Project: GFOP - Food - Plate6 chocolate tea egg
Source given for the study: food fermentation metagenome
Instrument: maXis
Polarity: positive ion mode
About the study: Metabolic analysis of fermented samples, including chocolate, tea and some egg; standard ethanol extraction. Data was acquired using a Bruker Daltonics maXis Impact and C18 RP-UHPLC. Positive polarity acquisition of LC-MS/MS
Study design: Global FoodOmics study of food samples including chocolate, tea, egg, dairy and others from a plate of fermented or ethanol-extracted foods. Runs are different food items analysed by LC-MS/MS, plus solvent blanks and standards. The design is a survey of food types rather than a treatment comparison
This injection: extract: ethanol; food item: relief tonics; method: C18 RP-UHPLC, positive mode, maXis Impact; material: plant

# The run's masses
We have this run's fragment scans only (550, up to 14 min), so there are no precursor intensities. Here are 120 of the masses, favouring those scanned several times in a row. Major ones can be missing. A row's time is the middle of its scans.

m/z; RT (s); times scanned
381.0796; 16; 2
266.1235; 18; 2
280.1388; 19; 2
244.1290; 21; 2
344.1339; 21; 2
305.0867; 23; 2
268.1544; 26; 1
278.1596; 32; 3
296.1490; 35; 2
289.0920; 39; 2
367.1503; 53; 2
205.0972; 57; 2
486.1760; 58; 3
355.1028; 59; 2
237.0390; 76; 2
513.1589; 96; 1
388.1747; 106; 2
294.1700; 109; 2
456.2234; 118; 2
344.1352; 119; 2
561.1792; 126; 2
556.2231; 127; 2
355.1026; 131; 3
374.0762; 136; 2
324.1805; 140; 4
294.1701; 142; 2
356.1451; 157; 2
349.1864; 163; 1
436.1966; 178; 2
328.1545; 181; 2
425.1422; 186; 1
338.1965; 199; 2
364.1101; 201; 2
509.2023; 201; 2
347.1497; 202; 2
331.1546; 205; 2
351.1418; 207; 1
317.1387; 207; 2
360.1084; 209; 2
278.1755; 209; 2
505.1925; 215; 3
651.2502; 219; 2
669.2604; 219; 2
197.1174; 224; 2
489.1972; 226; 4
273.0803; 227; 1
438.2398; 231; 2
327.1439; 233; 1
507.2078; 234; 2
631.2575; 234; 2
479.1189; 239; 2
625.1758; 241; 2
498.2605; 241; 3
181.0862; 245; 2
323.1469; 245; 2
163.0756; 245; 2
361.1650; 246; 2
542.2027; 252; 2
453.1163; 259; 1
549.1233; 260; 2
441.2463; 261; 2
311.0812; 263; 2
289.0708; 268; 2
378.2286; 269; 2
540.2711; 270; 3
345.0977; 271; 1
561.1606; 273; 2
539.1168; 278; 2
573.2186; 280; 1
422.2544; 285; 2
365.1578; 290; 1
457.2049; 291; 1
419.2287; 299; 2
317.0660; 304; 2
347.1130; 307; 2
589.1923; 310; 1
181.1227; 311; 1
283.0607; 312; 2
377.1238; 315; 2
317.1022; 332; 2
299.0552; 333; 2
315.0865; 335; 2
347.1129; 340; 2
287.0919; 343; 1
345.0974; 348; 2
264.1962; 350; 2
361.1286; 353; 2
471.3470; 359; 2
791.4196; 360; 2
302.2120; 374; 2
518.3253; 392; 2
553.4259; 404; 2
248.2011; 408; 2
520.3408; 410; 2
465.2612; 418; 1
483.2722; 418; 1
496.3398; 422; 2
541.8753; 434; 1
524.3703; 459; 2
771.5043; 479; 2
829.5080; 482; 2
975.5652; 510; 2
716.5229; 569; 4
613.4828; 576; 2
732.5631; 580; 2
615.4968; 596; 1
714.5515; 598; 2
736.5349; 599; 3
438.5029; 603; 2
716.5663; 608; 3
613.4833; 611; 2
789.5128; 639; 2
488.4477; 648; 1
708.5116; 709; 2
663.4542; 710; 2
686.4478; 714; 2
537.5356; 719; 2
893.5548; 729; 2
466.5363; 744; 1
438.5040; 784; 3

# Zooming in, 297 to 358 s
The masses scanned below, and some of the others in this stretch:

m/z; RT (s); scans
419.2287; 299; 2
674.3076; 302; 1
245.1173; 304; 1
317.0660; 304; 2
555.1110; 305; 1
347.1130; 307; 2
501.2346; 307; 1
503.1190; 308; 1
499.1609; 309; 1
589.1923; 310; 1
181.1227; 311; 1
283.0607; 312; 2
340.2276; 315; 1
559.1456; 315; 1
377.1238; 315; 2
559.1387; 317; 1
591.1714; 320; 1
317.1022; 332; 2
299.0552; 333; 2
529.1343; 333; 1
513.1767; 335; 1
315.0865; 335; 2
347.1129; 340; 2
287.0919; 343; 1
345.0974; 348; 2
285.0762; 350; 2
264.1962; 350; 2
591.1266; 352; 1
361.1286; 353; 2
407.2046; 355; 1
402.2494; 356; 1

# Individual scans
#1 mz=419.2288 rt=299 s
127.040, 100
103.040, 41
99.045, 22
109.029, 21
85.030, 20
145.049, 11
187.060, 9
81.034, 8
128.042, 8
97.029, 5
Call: Ion formula probably C20H35O9+.
Fragment ions: 81.034 C5H5O+ | 97.029 C5H5O2+ | 99.045 C5H7O2+ | 109.029 C6H5O2+ | 127.040 C6H7O3+ | 145.049 C6H9O4+ | 187.060 C8H11O5+
Ranked candidates for C20H36O10 [M+H-H2O]+: 24% CCCCCC(CC)OC1OC(COC(=O)CC(C)(O)CC(=O)O)C(O)C(O)C1O | 76% something else

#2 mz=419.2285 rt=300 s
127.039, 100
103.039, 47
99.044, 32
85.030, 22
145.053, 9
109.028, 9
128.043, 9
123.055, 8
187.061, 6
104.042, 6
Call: Low-mass fragments fit 127.039 C6H7O3+, 109.028 C6H5O2+, 103.039 C4H7O3+, 99.044 C5H7O2+.

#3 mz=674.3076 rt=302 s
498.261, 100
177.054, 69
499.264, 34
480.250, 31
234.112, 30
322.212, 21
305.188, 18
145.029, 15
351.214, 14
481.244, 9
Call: Tentatively N(1),N(5),N(10)-triferuloyl spermidine, COc1cc(C=CC(=O)NCCCCN(CCCNC(=O)C=Cc2ccc(O)c(OC)c2)C(=O)C=Cc2ccc(O)c(OC)c2)ccc1O (C37H43N3O9, [M+H]+). Likely class: Cinnamic acids and derivatives.
Fragment ions: 145.029 C9H5O2+ | 177.054 C8H7N3O2+• | 234.112 C13H16NO3+ | 322.212 C17H28N3O3+ | 351.214 C15H31N2O7+ | 480.250 C27H34N3O5+ | 481.244 C25H37O9+ | 498.261 C27H36N3O6+
Ranked candidates for C37H43N3O9 [M+H]+: 52% N(1),N(5),N(10)-triferuloyl spermidine, COc1cc(C=CC(=O)NCCCCN(CCCNC(=O)C=Cc2ccc(O)c(OC)c2)C(=O)C=Cc2ccc(O)c(OC)c2)ccc1O | 4% COc1cc(C=CC(=O)C(CCCNCCCN)N(C(=O)C=Cc2ccc(O)c(OC)c2)C(=O)C=Cc2ccc(O)c(OC)c2)ccc1O | 44% something else

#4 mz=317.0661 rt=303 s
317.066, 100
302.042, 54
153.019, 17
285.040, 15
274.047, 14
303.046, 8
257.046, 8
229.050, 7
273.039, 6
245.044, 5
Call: Composition C16H13O7+; not identified further.
Fragment ions: 153.019 C7H5O4+ | 229.050 C13H9O4+ (C3H4O3 lost) | 245.044 C13H9O5+ (C3H4O2 lost) | 257.046 C14H9O5+ (C2H4O2 lost) | 273.039 C14H9O6+ (C2H4O lost) | 274.047 C14H10O6+• | 285.040 C15H9O6+ (CH4O lost) | 302.042 C15H10O7+• | 317.066 precursor

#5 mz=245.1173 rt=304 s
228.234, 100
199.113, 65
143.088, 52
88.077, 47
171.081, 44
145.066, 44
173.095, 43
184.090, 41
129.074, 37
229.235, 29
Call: Ion formula probably C15H17O3+.

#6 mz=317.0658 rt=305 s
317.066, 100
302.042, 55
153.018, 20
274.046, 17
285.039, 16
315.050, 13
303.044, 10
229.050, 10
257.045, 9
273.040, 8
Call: Composition C16H13O7+; not identified further. Likely class: Flavonoids.
Fragment ions: 153.018 C7H5O4+ | 229.050 C13H9O4+ (C3H4O3 lost) | 257.045 C14H9O5+ (C2H4O2 lost) | 273.040 C14H9O6+ (C2H4O lost) | 285.039 C15H9O6+ (CH4O lost) | 302.042 C15H10O7+• | 317.066 precursor

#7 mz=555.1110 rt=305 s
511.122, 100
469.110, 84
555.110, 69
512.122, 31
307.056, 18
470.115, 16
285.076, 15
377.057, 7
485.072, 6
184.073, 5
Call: [M+Na]+ of C25H24O13; probably Maackiain-3-O-glucosyl-6''-O-malonate, O=C(O)CC(=O)OCC1OC(Oc2ccc3c(c2)OCC2c4cc5c(cc4OC32)OCO5)C(O)C(O)C1O or a near isomer.
Fragment ions: 285.076 C16H13O5+ | 469.110 C22H22NaO10+ (C3H2O3 lost) | 485.072 C23H17O12+ | 511.122 C24H24NaO11+ (CO2 lost) | 555.110 precursor
Ranked candidates for C25H24O13 [M+Na]+: 48% Maackiain-3-O-glucosyl-6''-O-malonate, O=C(O)CC(=O)OCC1OC(Oc2ccc3c(c2)OCC2c4cc5c(cc4OC32)OCO5)C(O)C(O)C1O | 15% COc1ccc(-c2cc(=O)c3c(O)cc(OC4OC(COC(=O)CC(=O)O)C(O)C(O)C4O)cc3o2)cc1 | 13% Biochanin A 7-(6-malonylglucoside), COc1ccc(-c2coc3cc(OC4OC(COC(=O)CC(=O)O)C(O)C(O)C4O)cc(O)c3c2=O)cc1 | 24% something else

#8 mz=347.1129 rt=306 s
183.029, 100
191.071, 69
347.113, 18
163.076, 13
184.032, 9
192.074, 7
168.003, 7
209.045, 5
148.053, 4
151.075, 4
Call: C18H19O7+; most likely C18H18O7 as [M+H]+. No structure assigned.
Fragment ions: 163.076 C10H11O2+ | 183.029 C8H7O5+ | 191.071 C11H11O3+ | 209.045 C10H9O5+ | 347.113 precursor

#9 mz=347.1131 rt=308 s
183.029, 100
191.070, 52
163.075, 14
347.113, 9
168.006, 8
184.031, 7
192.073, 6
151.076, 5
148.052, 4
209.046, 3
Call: C18H19O7+; most likely C18H18O7 as [M+H]+. No structure assigned.
Fragment ions: 151.076 C9H11O2+ | 163.075 C10H11O2+ | 183.029 C8H7O5+ | 191.070 C11H11O3+ | 347.113 precursor

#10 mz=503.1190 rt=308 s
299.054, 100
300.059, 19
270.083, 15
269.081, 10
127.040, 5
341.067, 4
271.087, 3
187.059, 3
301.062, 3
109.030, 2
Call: Composition C24H23O12+; not identified further.
Fragment ions: 127.040 C6H7O3+ | 269.081 C16H13O4+ | 299.054 C16H11O6+

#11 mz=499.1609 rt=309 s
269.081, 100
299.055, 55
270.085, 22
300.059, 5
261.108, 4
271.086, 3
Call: Ion formula probably C26H27O10+.
Fragment ions: 269.081 C16H13O4+ | 299.055 C16H11O6+
Ranked candidates for C26H26O10 [M+H]+: 48% CC=CC(=O)OCC1OC(Oc2ccc3c(=O)c(-c4ccc(OC)cc4)coc3c2)C(O)C(O)C1O | 52% something else

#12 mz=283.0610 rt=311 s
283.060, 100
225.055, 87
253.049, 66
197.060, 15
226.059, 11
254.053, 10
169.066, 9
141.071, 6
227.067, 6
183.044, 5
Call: C16H11O5+; most likely C16H10O5 as [M+H]+. No structure assigned.
Fragment ions: 169.066 C12H9O+ | 183.044 C12H7O2+ | 197.060 C13H9O2+ (C3H2O3 lost) | 225.055 C14H9O3+ (C2H2O2 lost) | 253.049 C15H9O4+ (CH2O lost) | 283.060 precursor
Ranked candidates for C16H10O5 [M+H]+: 21% Pseudobaptigenin, O=c1c(-c2ccc3c(c2)OCO3)coc2cc(O)ccc12 | 6% Dehydromaackiain, Oc1ccc2c(c1)OCc1c-2oc2cc3c(cc12)OCO3 | 73% something else

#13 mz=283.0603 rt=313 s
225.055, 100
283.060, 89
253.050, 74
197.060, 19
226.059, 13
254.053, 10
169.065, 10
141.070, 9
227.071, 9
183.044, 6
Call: C16H11O5+; most likely C16H10O5 as [M+H]+. No structure assigned.
Fragment ions: 169.065 C12H9O+ | 183.044 C12H7O2+ | 197.060 C13H9O2+ (C3H2O3 lost) | 225.055 C14H9O3+ (C2H2O2 lost) | 227.071 C14H11O3+ (C2O2 lost) | 253.050 C15H9O4+ (CH2O lost) | 283.060 precursor
Ranked candidates for C16H10O5 [M+H]+: 21% Pseudobaptigenin, O=c1c(-c2ccc3c(c2)OCO3)coc2cc(O)ccc12 | 6% Dehydromaackiain, Oc1ccc2c(c1)OCc1c-2oc2cc3c(cc12)OCO3 | 73% something else

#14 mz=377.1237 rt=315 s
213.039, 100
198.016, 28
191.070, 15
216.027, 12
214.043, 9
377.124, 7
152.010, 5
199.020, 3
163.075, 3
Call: C19H21O8+; most likely C19H20O8 as [M+H]+. No structure assigned.
Fragment ions: 191.070 C11H11O3+ | 198.016 C8H6O6+• | 213.039 C9H9O6+ | 216.027 C8H8O7+• | 377.124 precursor
Ranked candidates for C19H20O8 [M+H]+: 12% COc1ccc(C2CC(=O)c3c(O)c(OC)c(OC)c(O)c3O2)cc1OC (in silico) | 4% COc1ccc(C2CC(=O)c3c(O)c(O)c(OC)c(OC)c3O2)cc1OC (in silico) | 3% COc1ccc(C2CC(=O)c3c(O)c(OC)c(O)c(OC)c3O2)cc1OC (in silico) | 81% something else

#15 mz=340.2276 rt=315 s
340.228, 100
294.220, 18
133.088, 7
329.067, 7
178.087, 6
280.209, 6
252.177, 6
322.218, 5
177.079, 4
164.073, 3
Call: Ion formula probably C22H30NO2+.

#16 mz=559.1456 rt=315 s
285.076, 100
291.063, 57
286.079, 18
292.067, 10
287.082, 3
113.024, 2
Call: Ion formula probably C27H27O13+.
Fragment ions: 285.076 C16H13O5+

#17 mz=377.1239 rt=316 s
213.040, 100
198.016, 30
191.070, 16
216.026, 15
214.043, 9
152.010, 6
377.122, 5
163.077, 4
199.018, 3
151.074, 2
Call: C19H21O8+; most likely C19H20O8 as [M+H]+. No structure assigned.
Fragment ions: 191.070 C11H11O3+ | 198.016 C8H6O6+• | 213.040 C9H9O6+ | 216.026 C8H8O7+• | 377.122 precursor
Ranked candidates for C19H20O8 [M+H]+: 12% COc1ccc(C2CC(=O)c3c(O)c(OC)c(OC)c(O)c3O2)cc1OC (in silico) | 4% COc1ccc(C2CC(=O)c3c(O)c(O)c(OC)c(OC)c3O2)cc1OC (in silico) | 3% COc1ccc(C2CC(=O)c3c(O)c(OC)c(O)c(OC)c3O2)cc1OC (in silico) | 81% something else

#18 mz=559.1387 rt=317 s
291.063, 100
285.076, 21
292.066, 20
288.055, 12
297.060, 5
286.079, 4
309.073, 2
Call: Composition C32H24NaO8+; not identified further.
Fragment ions: 285.076 C16H13O5+ | 291.063 C16H12NaO4+

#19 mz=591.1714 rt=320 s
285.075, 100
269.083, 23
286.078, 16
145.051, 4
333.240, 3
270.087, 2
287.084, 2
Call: Composition C28H31O14+; not identified further.
Fragment ions: 285.075 C16H13O5+

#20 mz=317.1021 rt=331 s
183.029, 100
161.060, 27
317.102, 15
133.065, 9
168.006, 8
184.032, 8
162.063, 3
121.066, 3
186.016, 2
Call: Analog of isosakuranetin (COc1ccc(C2CC(=O)c3c(O)cc(O)cc3O2)cc1); mass difference +30.0106, +CH2O. So [M+H]+ of C17H16O6. Treat the relationship as a lead only.
Fragment ions: 133.065 C9H9O+ | 161.060 C10H9O2+ | 183.029 C8H7O5+ | 317.102 precursor

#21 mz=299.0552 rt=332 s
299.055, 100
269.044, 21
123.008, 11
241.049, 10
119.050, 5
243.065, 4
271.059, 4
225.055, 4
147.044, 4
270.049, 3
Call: Composition C16H11O6+; not identified further. Likely class: Isoflavonoids.
Fragment ions: 119.050 C8H7O+ | 147.044 C9H7O2+ | 225.055 C14H9O3+ (C2H2O3 lost) | 241.049 C14H9O4+ (C2H2O2 lost) | 243.065 C14H11O4+ (C2O2 lost) | 269.044 C15H9O5+ (CH2O lost) | 299.055 precursor

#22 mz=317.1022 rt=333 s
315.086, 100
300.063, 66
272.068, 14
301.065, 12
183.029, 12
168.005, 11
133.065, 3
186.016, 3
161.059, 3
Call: C17H17O6+; most likely C17H16O6 as [M+H]+. No structure assigned.

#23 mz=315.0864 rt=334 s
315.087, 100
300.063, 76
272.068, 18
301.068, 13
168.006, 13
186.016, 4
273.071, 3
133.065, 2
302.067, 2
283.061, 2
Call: Pectolinarigenin, COc1ccc(-c2cc(=O)c3c(O)c(OC)c(O)cc3o2)cc1 or a close isomer (C17H14O6, [M+H]+). Likely class: Flavonoids.
Fragment ions: 168.006 C7H4O5+• | 272.068 C15H12O5+• | 300.063 C16H12O6+• | 315.087 precursor
Ranked candidates for C17H14O6 [M+H]+: 47% Pectolinarigenin, COc1ccc(-c2cc(=O)c3c(O)c(OC)c(O)cc3o2)cc1 | 7% ladanein, COc1ccc(-c2cc(=O)c3c(O)c(O)c(OC)cc3o2)cc1 | 46% something else

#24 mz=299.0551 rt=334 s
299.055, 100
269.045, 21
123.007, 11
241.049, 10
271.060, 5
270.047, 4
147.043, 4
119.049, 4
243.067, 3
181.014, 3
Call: Tentatively Irilone, O=c1c(-c2ccc(O)cc2)coc2cc3c(c(O)c12)OCO3 (C16H10O6, [M+H]+). Likely class: Isoflavonoids.
Fragment ions: 119.049 C8H7O+ | 181.014 C8H5O5+ | 241.049 C14H9O4+ (C2H2O2 lost) | 269.045 C15H9O5+ (CH2O lost) | 271.060 C15H11O5+ (CO lost) | 299.055 precursor
Ranked candidates for C16H10O6 [M+H]+: 65% Irilone, O=c1c(-c2ccc(O)cc2)coc2cc3c(c(O)c12)OCO3 | 3% 8,9-dihydroxy-7-phenyl-[1,3]dioxolo[4,5-g]chromen-6-one, O=c1oc2cc3c(c(O)c2c(O)c1-c1ccccc1)OCO3 | 32% something else

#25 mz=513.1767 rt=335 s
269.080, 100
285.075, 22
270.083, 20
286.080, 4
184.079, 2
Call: Unassigned.

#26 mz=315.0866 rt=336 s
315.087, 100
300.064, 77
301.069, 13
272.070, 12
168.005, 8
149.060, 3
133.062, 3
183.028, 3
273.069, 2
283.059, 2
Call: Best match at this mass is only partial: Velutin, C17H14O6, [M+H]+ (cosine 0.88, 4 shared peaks).

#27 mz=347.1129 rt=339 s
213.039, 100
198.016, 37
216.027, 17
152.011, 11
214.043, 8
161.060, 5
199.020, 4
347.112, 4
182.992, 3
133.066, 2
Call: C18H19O7+; most likely C18H18O7 as [M+H]+. No structure assigned.
Fragment ions: 152.011 C7H4O4+• | 161.060 C10H9O2+ | 198.016 C8H6O6+• | 213.039 C9H9O6+ | 216.027 C8H8O7+• | 347.112 precursor

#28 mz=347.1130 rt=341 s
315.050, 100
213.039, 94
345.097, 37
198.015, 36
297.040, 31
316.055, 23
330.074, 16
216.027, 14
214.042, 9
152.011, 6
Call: C18H19O7+; most likely C18H18O7 as [M+H]+. No structure assigned.

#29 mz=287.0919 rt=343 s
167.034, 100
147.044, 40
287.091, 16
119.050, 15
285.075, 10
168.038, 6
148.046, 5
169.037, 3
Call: Level 2: Sakuranetin | C16H14O5 | [M+H]+ | c1cc(O)ccc1C1CC(=O)c2c(O)cc(OC)cc2O1 Regioisomers cannot be ruled out by MS2.
Fragment ions: 119.050 C8H7O+ | 147.044 C9H7O2+ | 167.034 C8H7O4+ | 287.091 precursor

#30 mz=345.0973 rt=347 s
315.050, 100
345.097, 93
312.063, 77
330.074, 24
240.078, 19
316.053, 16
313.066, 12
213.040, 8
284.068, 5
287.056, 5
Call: Formula C18H16O7, ion [M+H]+. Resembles Nevadensin (COc1ccc(-c2cc(=O)c3c(O)c(OC)c(O)c(OC)c3o2)cc1) but not peak for peak; possibly an isomer.
Fragment ions: 213.040 C9H9O6+ | 287.056 C15H11O6+ (C3H6O lost) | 312.063 C17H12O6+• | 315.050 C16H11O7+ (C2H6 lost) | 330.074 C17H14O7+• | 345.097 precursor

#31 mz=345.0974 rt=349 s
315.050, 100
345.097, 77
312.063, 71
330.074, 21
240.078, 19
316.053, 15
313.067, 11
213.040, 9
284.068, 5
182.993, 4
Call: Formula C18H16O7, ion [M+H]+. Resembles Nevadensin (O(C)c1ccc(-c2cc(=O)c3c(O)c(OC)c(O)c(OC)c3o2)cc1) but not peak for peak; possibly an isomer.
Fragment ions: 213.040 C9H9O6+ | 312.063 C17H12O6+• | 315.050 C16H11O7+ (C2H6 lost) | 330.074 C17H14O7+• | 345.097 precursor

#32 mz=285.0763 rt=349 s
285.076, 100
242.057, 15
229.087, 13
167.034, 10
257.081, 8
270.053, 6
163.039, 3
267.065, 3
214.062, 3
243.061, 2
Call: Formula C16H12O5, ion [M+H]+. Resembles Prunetin (COc1cc(O)c2c(=O)c(-c3ccc(O)cc3)coc2c1) but not peak for peak; possibly an isomer.
Fragment ions: 163.039 C9H7O3+ | 167.034 C8H7O4+ | 214.062 C13H10O3+• | 229.087 C14H13O3+ (C2O2 lost) | 242.057 C14H10O4+• | 257.081 C15H13O4+ (CO lost) | 267.065 C16H11O4+ (H2O lost) | 270.053 C15H10O5+• | 285.076 precursor

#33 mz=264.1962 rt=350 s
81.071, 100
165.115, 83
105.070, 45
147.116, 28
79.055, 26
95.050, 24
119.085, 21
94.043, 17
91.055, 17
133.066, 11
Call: Composition C16H26NO2+; not identified further.
Fragment ions: 79.055 C6H7+ | 91.055 C7H7+ | 95.050 C6H7O+ | 105.070 C8H9+ | 119.085 C9H11+ | 133.066 C9H9O+ | 165.115 C10H15NO+•

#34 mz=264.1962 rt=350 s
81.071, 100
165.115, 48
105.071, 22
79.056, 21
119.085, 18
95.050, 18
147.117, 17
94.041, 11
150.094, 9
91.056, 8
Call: Composition C16H26NO2+; not identified further.

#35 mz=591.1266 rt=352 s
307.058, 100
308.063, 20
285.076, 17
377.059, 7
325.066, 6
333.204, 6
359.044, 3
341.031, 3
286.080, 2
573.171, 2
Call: Appears at about the same time as scan 32, and the two masses fit one molecule, C16H12O5, as [M+H]+ there and [2M+Na]+ here. That would make the ion C32H24NaO10+.
Fragment ions: 285.076 C16H13O5+ | 307.058 C16H12NaO5+

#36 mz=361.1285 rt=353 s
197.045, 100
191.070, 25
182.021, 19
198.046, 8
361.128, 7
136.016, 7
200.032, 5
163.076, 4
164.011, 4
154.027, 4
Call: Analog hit: a known compound | COc1ccc(C=CC(=O)c2ccc(OC)cc2OC)c(OC)c1 | [M+H]+ | delta +31.9898 | +O2. So [M+H]+ of C19H20O7. Suggests two more oxygens. The link is tentative.
Fragment ions: 163.076 C10H11O2+ | 182.021 C8H6O5+• | 191.070 C11H11O3+ | 197.045 C9H9O5+ | 361.128 precursor

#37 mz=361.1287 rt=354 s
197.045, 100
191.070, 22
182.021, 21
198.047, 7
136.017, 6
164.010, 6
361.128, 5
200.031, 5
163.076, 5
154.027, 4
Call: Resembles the [M+H]+ spectrum of a known compound (COc1ccc(C=CC(=O)c2ccc(OC)cc2OC)c(OC)c1, m/z 329.1384); the precursor differs by +O2. So [M+H]+ of C19H20O7. Probably two more oxygens; the site is not known. The link is tentative.
Fragment ions: 163.076 C10H11O2+ | 182.021 C8H6O5+• | 191.070 C11H11O3+ | 197.045 C9H9O5+ | 361.128 precursor

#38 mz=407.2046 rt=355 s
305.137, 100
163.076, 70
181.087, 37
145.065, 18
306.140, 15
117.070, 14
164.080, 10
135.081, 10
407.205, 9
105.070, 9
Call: C20H32NaO7+; most likely C20H32O7 as [M+Na]+. No structure assigned.
Fragment ions: 105.070 C8H9+ | 117.070 C9H9+ | 135.081 C9H11O+ | 145.065 C10H9O+ | 163.076 C10H11O2+ | 181.087 C10H13O3+ | 305.137 C15H22NaO5+ | 407.205 precursor

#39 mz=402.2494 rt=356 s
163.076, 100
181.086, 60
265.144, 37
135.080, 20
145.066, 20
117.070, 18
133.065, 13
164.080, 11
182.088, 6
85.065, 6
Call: Elutes with scan 38, and the two masses fit one molecule, C20H32O7, as [M+Na]+ there and [M+NH4]+ here. So this ion is probably C20H36NO7+.
Fragment ions: 85.065 C5H9O+ | 117.070 C9H9+ | 133.065 C9H9O+ | 135.080 C9H11O+ | 145.066 C10H9O+ | 163.076 C10H11O2+ | 181.086 C10H13O3+

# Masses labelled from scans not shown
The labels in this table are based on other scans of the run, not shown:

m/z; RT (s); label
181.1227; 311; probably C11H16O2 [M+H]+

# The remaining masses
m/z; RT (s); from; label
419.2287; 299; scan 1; tentatively C20H35O9+
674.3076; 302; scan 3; tentatively N(1),N(5),N(10)-triferuloyl spermidine, C37H43N3O9 [M+H]+
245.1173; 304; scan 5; tentatively C15H17O3+
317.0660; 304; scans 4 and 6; C16H13O7+
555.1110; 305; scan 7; likely Maackiain-3-O-glucosyl-6''-O-malonate or an isomer, C25H24O13 [M+Na]+
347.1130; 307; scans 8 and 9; probably C18H18O7 [M+H]+
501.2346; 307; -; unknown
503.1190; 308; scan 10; C24H23O12+
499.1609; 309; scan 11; tentatively C26H27O10+
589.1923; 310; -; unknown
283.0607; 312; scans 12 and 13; probably C16H10O5 [M+H]+
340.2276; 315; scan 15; tentatively C22H30NO2+
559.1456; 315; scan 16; tentatively C27H27O13+
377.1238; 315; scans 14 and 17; probably C19H20O8 [M+H]+
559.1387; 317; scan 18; C32H24NaO8+
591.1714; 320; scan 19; C28H31O14+
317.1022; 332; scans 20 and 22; probably C17H16O6 [M+H]+
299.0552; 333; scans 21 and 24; tentatively Irilone, C16H10O6 [M+H]+
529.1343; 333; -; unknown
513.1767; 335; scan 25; unknown
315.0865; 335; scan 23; Pectolinarigenin or an isomer, C17H14O6 [M+H]+
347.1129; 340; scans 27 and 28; probably C18H18O7 [M+H]+
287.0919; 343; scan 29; putatively Sakuranetin, C16H14O5 [M+H]+
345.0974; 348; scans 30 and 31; tentatively Nevadensin or an isomer, C18H16O7 [M+H]+
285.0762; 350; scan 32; tentatively Prunetin or an isomer, C16H12O5 [M+H]+
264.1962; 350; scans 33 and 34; C16H26NO2+
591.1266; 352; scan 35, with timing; probably [2M+Na]+ of the molecule that gives 285.0762 (tentatively Prunetin or an isomer)
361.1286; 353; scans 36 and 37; probably C19H20O7 [M+H]+
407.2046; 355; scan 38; probably C20H32O7 [M+Na]+
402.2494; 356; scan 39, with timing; probably [M+NH4]+ of the molecule that gives 407.2046 (C20H32O7)

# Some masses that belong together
- At 350 s, 2 masses probably come from one molecule, tentatively Prunetin or an isomer (C16H12O5): 285.0762 [M+H]+ and 591.1266 [2M+Na]+.
- At 355 s, 2 masses probably come from one molecule, C20H32O7: 407.2046 [M+Na]+ and 402.2494 [M+NH4]+.